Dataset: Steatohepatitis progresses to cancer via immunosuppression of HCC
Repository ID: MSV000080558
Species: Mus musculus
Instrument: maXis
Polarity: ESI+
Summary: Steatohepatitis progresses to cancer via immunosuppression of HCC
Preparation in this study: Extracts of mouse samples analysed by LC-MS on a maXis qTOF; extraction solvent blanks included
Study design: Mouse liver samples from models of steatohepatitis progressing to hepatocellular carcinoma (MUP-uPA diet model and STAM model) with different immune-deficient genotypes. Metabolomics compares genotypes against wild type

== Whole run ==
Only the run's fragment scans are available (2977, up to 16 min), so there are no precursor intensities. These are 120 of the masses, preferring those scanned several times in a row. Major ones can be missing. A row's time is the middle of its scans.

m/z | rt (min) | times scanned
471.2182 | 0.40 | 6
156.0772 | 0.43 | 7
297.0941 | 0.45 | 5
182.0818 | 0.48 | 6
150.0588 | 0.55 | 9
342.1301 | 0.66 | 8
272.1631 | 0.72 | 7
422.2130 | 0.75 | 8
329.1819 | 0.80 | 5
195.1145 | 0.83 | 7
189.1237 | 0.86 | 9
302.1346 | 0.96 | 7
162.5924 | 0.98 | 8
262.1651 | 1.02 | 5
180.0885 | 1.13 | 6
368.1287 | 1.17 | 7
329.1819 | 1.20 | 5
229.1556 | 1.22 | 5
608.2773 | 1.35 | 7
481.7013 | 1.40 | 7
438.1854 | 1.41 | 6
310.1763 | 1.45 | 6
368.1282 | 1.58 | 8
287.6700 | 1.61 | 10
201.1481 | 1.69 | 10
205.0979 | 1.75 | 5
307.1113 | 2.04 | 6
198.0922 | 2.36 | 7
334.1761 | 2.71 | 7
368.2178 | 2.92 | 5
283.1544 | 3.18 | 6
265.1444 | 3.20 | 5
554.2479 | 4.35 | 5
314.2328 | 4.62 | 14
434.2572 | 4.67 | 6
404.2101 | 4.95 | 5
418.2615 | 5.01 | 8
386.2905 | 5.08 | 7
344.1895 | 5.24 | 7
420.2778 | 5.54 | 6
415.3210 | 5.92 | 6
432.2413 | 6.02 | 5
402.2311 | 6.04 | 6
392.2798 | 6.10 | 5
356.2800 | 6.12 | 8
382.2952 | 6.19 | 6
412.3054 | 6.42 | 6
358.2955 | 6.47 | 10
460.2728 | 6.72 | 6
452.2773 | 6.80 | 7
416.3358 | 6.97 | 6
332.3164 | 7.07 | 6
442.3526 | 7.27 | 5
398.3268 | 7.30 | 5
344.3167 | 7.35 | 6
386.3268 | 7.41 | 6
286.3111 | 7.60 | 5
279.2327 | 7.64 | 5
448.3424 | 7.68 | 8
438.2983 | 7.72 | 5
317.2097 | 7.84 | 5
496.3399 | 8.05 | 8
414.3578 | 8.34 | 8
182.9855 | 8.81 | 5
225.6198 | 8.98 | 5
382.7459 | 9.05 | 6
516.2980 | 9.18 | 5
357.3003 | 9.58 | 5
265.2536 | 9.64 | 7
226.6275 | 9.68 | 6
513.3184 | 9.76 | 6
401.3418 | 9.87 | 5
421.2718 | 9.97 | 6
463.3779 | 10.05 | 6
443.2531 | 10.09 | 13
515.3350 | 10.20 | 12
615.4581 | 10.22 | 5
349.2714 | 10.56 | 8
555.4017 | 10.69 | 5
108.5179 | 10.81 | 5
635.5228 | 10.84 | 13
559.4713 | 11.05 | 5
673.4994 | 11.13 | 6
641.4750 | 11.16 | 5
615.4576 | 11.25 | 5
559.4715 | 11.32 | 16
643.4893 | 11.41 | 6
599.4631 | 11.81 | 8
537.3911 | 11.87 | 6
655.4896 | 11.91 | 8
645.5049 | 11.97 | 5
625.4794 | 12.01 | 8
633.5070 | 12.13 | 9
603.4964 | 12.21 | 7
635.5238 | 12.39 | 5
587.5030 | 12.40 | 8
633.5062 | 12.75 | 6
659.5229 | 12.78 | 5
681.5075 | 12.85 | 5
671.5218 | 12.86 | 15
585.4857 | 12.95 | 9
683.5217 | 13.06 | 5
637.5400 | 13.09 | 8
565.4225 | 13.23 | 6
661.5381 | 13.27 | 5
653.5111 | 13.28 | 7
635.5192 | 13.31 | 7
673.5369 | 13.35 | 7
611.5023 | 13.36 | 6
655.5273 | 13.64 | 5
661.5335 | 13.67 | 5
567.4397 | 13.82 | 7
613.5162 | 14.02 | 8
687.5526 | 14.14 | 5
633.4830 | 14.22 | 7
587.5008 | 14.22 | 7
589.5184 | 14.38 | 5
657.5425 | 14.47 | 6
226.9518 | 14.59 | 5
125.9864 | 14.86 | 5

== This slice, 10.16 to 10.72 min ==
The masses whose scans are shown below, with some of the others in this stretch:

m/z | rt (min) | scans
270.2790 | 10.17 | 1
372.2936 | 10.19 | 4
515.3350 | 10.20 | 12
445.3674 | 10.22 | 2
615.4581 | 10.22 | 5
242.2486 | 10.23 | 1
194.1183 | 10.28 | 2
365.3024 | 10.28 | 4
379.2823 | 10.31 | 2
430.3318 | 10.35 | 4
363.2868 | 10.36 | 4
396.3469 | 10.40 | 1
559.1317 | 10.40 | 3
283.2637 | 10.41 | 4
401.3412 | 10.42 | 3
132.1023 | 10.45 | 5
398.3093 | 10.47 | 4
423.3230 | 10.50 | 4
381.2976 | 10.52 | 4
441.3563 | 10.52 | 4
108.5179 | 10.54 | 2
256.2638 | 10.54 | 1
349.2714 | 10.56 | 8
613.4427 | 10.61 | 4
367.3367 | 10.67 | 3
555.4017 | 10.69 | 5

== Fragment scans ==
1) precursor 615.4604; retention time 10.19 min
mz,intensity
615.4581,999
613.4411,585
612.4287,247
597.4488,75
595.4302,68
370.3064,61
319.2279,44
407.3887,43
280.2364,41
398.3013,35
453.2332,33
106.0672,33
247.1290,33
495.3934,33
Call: Tentative composition C36H64NaO6+.

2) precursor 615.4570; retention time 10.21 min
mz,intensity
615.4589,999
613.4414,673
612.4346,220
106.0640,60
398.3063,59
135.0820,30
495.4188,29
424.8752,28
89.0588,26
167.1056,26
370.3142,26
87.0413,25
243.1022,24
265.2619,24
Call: Tentative composition C36H64NaO6+. This scan alone may not settle the call.

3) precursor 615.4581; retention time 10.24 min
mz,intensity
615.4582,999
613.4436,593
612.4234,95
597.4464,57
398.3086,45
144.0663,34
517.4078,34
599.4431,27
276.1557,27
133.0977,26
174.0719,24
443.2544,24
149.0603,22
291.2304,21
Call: Tentative composition C36H64NaO6+. This scan alone may not settle the call.

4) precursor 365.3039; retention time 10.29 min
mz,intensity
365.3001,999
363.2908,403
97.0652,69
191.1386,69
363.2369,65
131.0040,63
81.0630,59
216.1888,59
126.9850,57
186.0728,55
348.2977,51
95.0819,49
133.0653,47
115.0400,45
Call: Tentative composition C21H42NaO3+. This scan alone may not settle the call.

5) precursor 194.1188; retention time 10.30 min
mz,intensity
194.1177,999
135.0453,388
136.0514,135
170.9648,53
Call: Tentative composition C11H16NO2+. This scan alone may not settle the call.

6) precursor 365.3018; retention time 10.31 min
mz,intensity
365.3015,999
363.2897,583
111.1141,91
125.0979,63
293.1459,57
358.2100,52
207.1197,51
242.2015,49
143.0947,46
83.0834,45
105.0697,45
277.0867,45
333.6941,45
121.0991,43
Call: Tentative composition C21H42NaO3+. This scan alone may not settle the call.

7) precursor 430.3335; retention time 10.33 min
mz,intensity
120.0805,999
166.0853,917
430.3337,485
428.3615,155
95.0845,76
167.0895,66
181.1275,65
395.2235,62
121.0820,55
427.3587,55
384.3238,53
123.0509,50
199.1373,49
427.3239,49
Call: Tentative composition C27H44NO3+. This scan alone may not settle the call. Estimated probability 0.87.
Peak formulas, by exact mass:
- m/z 95.0845 C7H11+
- m/z 120.0805 C8H10N+
- m/z 166.0853 C9H12NO2+
- m/z 384.3238 C26H42NO+ (CH2O2 lost)
- m/z 430.3337 precursor

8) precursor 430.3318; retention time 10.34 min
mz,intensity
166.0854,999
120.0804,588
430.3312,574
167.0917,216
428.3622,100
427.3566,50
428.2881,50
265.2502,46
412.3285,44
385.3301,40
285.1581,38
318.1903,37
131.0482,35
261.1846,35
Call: The ion is C27H44NO3+. This scan alone may not settle the call. Estimated probability 0.95.
Peak formulas, by exact mass:
- m/z 120.0804 C8H10N+
- m/z 166.0854 C9H12NO2+
- m/z 430.3312 precursor

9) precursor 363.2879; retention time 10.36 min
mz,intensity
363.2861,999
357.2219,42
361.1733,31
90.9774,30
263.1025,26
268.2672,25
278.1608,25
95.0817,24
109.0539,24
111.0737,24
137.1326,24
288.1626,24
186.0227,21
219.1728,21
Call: Tentative composition C21H40NaO3+. This ion alone may not settle the call.

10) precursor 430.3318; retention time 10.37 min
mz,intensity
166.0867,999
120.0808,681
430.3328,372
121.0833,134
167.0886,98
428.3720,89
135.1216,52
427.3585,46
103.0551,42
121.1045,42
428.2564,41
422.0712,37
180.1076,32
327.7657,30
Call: The ion is C27H44NO3+. This scan alone may not settle the call. Estimated probability 0.97.
Peak formulas, by exact mass:
- m/z 103.0551 C8H7+
- m/z 120.0808 C8H10N+
- m/z 166.0867 C9H12NO2+
- m/z 430.3328 precursor

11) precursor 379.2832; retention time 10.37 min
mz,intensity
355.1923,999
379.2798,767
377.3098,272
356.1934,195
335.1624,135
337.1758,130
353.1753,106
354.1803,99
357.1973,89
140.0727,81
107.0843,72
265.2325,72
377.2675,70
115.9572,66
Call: Tentative composition C21H40NaO4+. This scan alone may not settle the call. Some main peaks are unassigned, so the spectrum may be mixed.

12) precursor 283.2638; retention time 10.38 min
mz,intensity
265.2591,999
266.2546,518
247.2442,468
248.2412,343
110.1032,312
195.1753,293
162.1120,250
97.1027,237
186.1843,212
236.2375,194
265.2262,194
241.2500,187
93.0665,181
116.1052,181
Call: Tentative composition C18H35O2+. Some main peaks are unassigned, so the spectrum may be mixed.

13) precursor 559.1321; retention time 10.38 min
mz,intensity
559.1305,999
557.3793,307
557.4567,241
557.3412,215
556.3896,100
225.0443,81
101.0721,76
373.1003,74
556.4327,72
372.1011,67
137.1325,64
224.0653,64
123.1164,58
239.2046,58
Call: Small ions: 137.1325 C10H17+, 123.1164 C9H15+, 101.0721 C4H9N2O+.

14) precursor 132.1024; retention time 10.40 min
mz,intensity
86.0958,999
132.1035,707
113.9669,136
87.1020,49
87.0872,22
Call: Tentatively Leucine, CC(C)CC(N)C(=O)O or a related isomer (C6H13NO2, [M+H]+). Estimated probability 0.61. Likely class: Carboxylic acids and derivatives.
Peak formulas, by exact mass:
- m/z 86.0958 C5H12N+ (CH2O2 lost)
- m/z 132.1035 precursor

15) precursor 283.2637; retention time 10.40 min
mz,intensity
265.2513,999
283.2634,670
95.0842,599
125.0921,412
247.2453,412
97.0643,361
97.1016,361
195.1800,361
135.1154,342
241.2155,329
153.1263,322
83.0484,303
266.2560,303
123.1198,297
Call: The ion is C18H35O2+.

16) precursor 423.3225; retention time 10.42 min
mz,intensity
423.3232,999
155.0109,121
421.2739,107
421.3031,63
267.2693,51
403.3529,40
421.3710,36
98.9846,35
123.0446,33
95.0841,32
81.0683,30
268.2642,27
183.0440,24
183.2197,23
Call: The ion is C27H44NaO2+. This ion alone may not settle the call.

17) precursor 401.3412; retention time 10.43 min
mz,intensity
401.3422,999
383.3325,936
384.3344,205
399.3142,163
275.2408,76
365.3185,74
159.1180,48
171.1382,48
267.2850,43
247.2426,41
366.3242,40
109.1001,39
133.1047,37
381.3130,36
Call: C27H45O2+; most likely C27H44O2 as [M+H]+. No structure assigned. Estimated probability 0.90. Likely class: Steroids and steroid derivatives.
Peak formulas, by exact mass:
- m/z 159.1180 C12H15+
- m/z 171.1382 C10H19O2+
- m/z 247.2426 C18H31+ (C9H14O2 lost)
- m/z 365.3185 C27H41+ (2 H2O lost)
- m/z 383.3325 C27H43O+ (H2O lost)
- m/z 401.3422 precursor
Structure candidates for C27H44O2 [M+H]+, most likely first:
- alfacalcidol, C=C1C(=CC=C2CCCC3(C)C2CCC3C(C)CCCC(C)C)CC(O)CC1O, p=24%
- 3beta-hydroxy-5-cholesten-26-al, CC(C=O)CCCC(C)C1CCC2C3CC=C4CC(O)CCC4(C)C3CCC12C, p=13%
- cholesta-5,7-dien-3beta,25-diol, CC(CCCC(C)(C)O)C1CCC2C3=CC=C4CC(O)CCC4(C)C3CCC21C, p=8%
- 7-alpha-hydroxy-4-cholesten-3-one, CC(C)CCCC(C)C1CCC2C3C(O)CC4=CC(=O)CCC4(C)C3CCC12C, p=4%
- not listed, p=51%

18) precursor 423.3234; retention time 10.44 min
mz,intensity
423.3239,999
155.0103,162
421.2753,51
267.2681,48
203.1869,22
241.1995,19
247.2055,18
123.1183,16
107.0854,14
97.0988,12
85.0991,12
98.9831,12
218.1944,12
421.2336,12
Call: Tentative composition C27H44NaO2+. This ion alone may not settle the call. Estimated probability 0.90.
Peak formulas, by exact mass:
- m/z 107.0854 C8H11+
- m/z 247.2055 C17H27O+ (C10H17NaO lost)
- m/z 267.2681 C18H35O+ (C9H9NaO lost)
- m/z 423.3239 precursor

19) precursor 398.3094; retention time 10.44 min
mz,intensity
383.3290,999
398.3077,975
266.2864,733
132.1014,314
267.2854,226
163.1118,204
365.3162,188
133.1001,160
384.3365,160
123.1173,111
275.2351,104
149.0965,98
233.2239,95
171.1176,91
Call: Small ions: 171.1176 C13H15+, 123.1173 C9H15+.

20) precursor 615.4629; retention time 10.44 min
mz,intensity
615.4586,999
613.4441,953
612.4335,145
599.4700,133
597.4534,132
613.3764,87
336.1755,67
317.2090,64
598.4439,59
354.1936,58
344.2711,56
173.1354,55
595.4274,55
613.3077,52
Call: Tentative composition C36H64NaO6+. This scan alone may not settle the call.

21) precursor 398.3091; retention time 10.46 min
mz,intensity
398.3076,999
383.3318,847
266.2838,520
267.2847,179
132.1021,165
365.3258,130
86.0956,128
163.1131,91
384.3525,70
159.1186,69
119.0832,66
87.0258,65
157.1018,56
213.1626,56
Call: Small ions: 163.1131 C11H15O+, 157.1018 C12H13+, 86.0956 C5H12N+.

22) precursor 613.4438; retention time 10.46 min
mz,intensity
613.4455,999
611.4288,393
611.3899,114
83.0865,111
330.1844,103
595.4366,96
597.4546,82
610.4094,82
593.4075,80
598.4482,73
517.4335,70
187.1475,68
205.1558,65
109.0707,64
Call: Precursor loses H2O to 595.4366. Small ions: 83.0865 C6H11+.

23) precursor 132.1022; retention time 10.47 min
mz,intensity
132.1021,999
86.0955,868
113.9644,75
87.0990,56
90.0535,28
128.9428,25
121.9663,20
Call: Tentatively Leucine, CC(C)CC(N)C(=O)O or a related isomer (C6H13NO2, [M+H]+). Estimated probability 0.56. Likely class: Carboxylic acids and derivatives. This scan alone may not settle the call.
Peak formulas, by exact mass:
- m/z 86.0955 C5H12N+ (CH2O2 lost)
- m/z 132.1021 precursor

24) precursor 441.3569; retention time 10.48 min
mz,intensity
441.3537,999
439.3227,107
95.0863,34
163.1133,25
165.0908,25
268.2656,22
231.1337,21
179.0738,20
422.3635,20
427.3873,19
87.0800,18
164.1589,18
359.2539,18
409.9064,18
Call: Small ions: 95.0863 C7H11+.

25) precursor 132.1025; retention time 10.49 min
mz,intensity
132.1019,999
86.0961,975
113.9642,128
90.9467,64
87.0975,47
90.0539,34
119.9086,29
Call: Tentatively Leucine, CC(C)CC(N)C(=O)O or a related isomer (C6H13NO2, [M+H]+). Estimated probability 0.56. Likely class: Carboxylic acids and derivatives. This scan alone may not settle the call.
Peak formulas, by exact mass:
- m/z 86.0961 C5H12N+ (CH2O2 lost)
- m/z 132.1019 precursor

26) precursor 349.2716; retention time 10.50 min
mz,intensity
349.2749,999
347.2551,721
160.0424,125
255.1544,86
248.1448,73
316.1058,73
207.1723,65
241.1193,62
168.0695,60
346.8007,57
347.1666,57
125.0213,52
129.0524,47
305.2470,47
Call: Tentative composition C22H37O3+. This scan alone may not settle the call.

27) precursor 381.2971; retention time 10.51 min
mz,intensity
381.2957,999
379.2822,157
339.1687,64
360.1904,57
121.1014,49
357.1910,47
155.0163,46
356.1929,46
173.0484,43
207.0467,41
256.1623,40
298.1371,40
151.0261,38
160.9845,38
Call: Tentative composition C21H42NaO4+. This scan alone may not settle the call.

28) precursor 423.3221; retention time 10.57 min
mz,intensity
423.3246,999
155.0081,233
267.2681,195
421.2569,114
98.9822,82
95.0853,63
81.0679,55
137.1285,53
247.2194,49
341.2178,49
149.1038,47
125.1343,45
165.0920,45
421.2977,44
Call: Tentative composition C27H44NaO2+. This ion alone may not settle the call.

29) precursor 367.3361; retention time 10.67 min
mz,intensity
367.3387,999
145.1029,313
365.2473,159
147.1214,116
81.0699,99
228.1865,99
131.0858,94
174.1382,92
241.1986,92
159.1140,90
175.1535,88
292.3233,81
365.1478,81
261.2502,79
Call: Tentative composition C27H43+. This scan alone may not settle the call.

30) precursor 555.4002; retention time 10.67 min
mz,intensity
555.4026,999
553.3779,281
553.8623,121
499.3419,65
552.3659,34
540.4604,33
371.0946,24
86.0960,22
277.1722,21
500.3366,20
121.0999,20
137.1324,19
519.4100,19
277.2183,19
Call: Tentative composition C35H55O5+. This scan alone may not settle the call.

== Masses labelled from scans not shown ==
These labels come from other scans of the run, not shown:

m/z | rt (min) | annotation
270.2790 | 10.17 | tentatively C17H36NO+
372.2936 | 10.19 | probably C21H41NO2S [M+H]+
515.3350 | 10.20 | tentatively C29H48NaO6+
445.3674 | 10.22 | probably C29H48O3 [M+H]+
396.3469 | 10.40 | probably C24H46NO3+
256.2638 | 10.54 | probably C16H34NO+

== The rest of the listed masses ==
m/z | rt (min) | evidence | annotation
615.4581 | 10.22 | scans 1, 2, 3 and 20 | tentatively C36H64NaO6+
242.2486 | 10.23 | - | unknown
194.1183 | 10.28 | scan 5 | tentatively C11H16NO2+
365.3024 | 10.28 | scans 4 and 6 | tentatively C21H42NaO3+
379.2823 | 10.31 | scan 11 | tentatively C21H40NaO4+ (the spectrum may be mixed)
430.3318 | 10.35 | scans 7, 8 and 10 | tentatively C27H44NO3+
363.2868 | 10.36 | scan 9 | tentatively C21H40NaO3+
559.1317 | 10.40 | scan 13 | unknown
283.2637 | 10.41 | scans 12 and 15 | tentatively C18H35O2+ (the spectrum may be mixed)
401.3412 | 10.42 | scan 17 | probably C27H44O2 [M+H]+
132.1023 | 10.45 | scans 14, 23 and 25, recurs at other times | tentatively Leucine or an isomer, C6H13NO2 [M+H]+ (perhaps background, or a peak's tail)
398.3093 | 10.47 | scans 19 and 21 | unknown
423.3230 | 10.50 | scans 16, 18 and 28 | probably C27H44NaO2+
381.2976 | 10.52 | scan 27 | tentatively C21H42NaO4+
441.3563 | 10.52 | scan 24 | unknown
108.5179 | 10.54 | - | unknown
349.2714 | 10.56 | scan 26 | tentatively C22H37O3+
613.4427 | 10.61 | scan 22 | unknown
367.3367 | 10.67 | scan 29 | tentatively C27H43+
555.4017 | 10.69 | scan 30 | tentatively C35H55O5+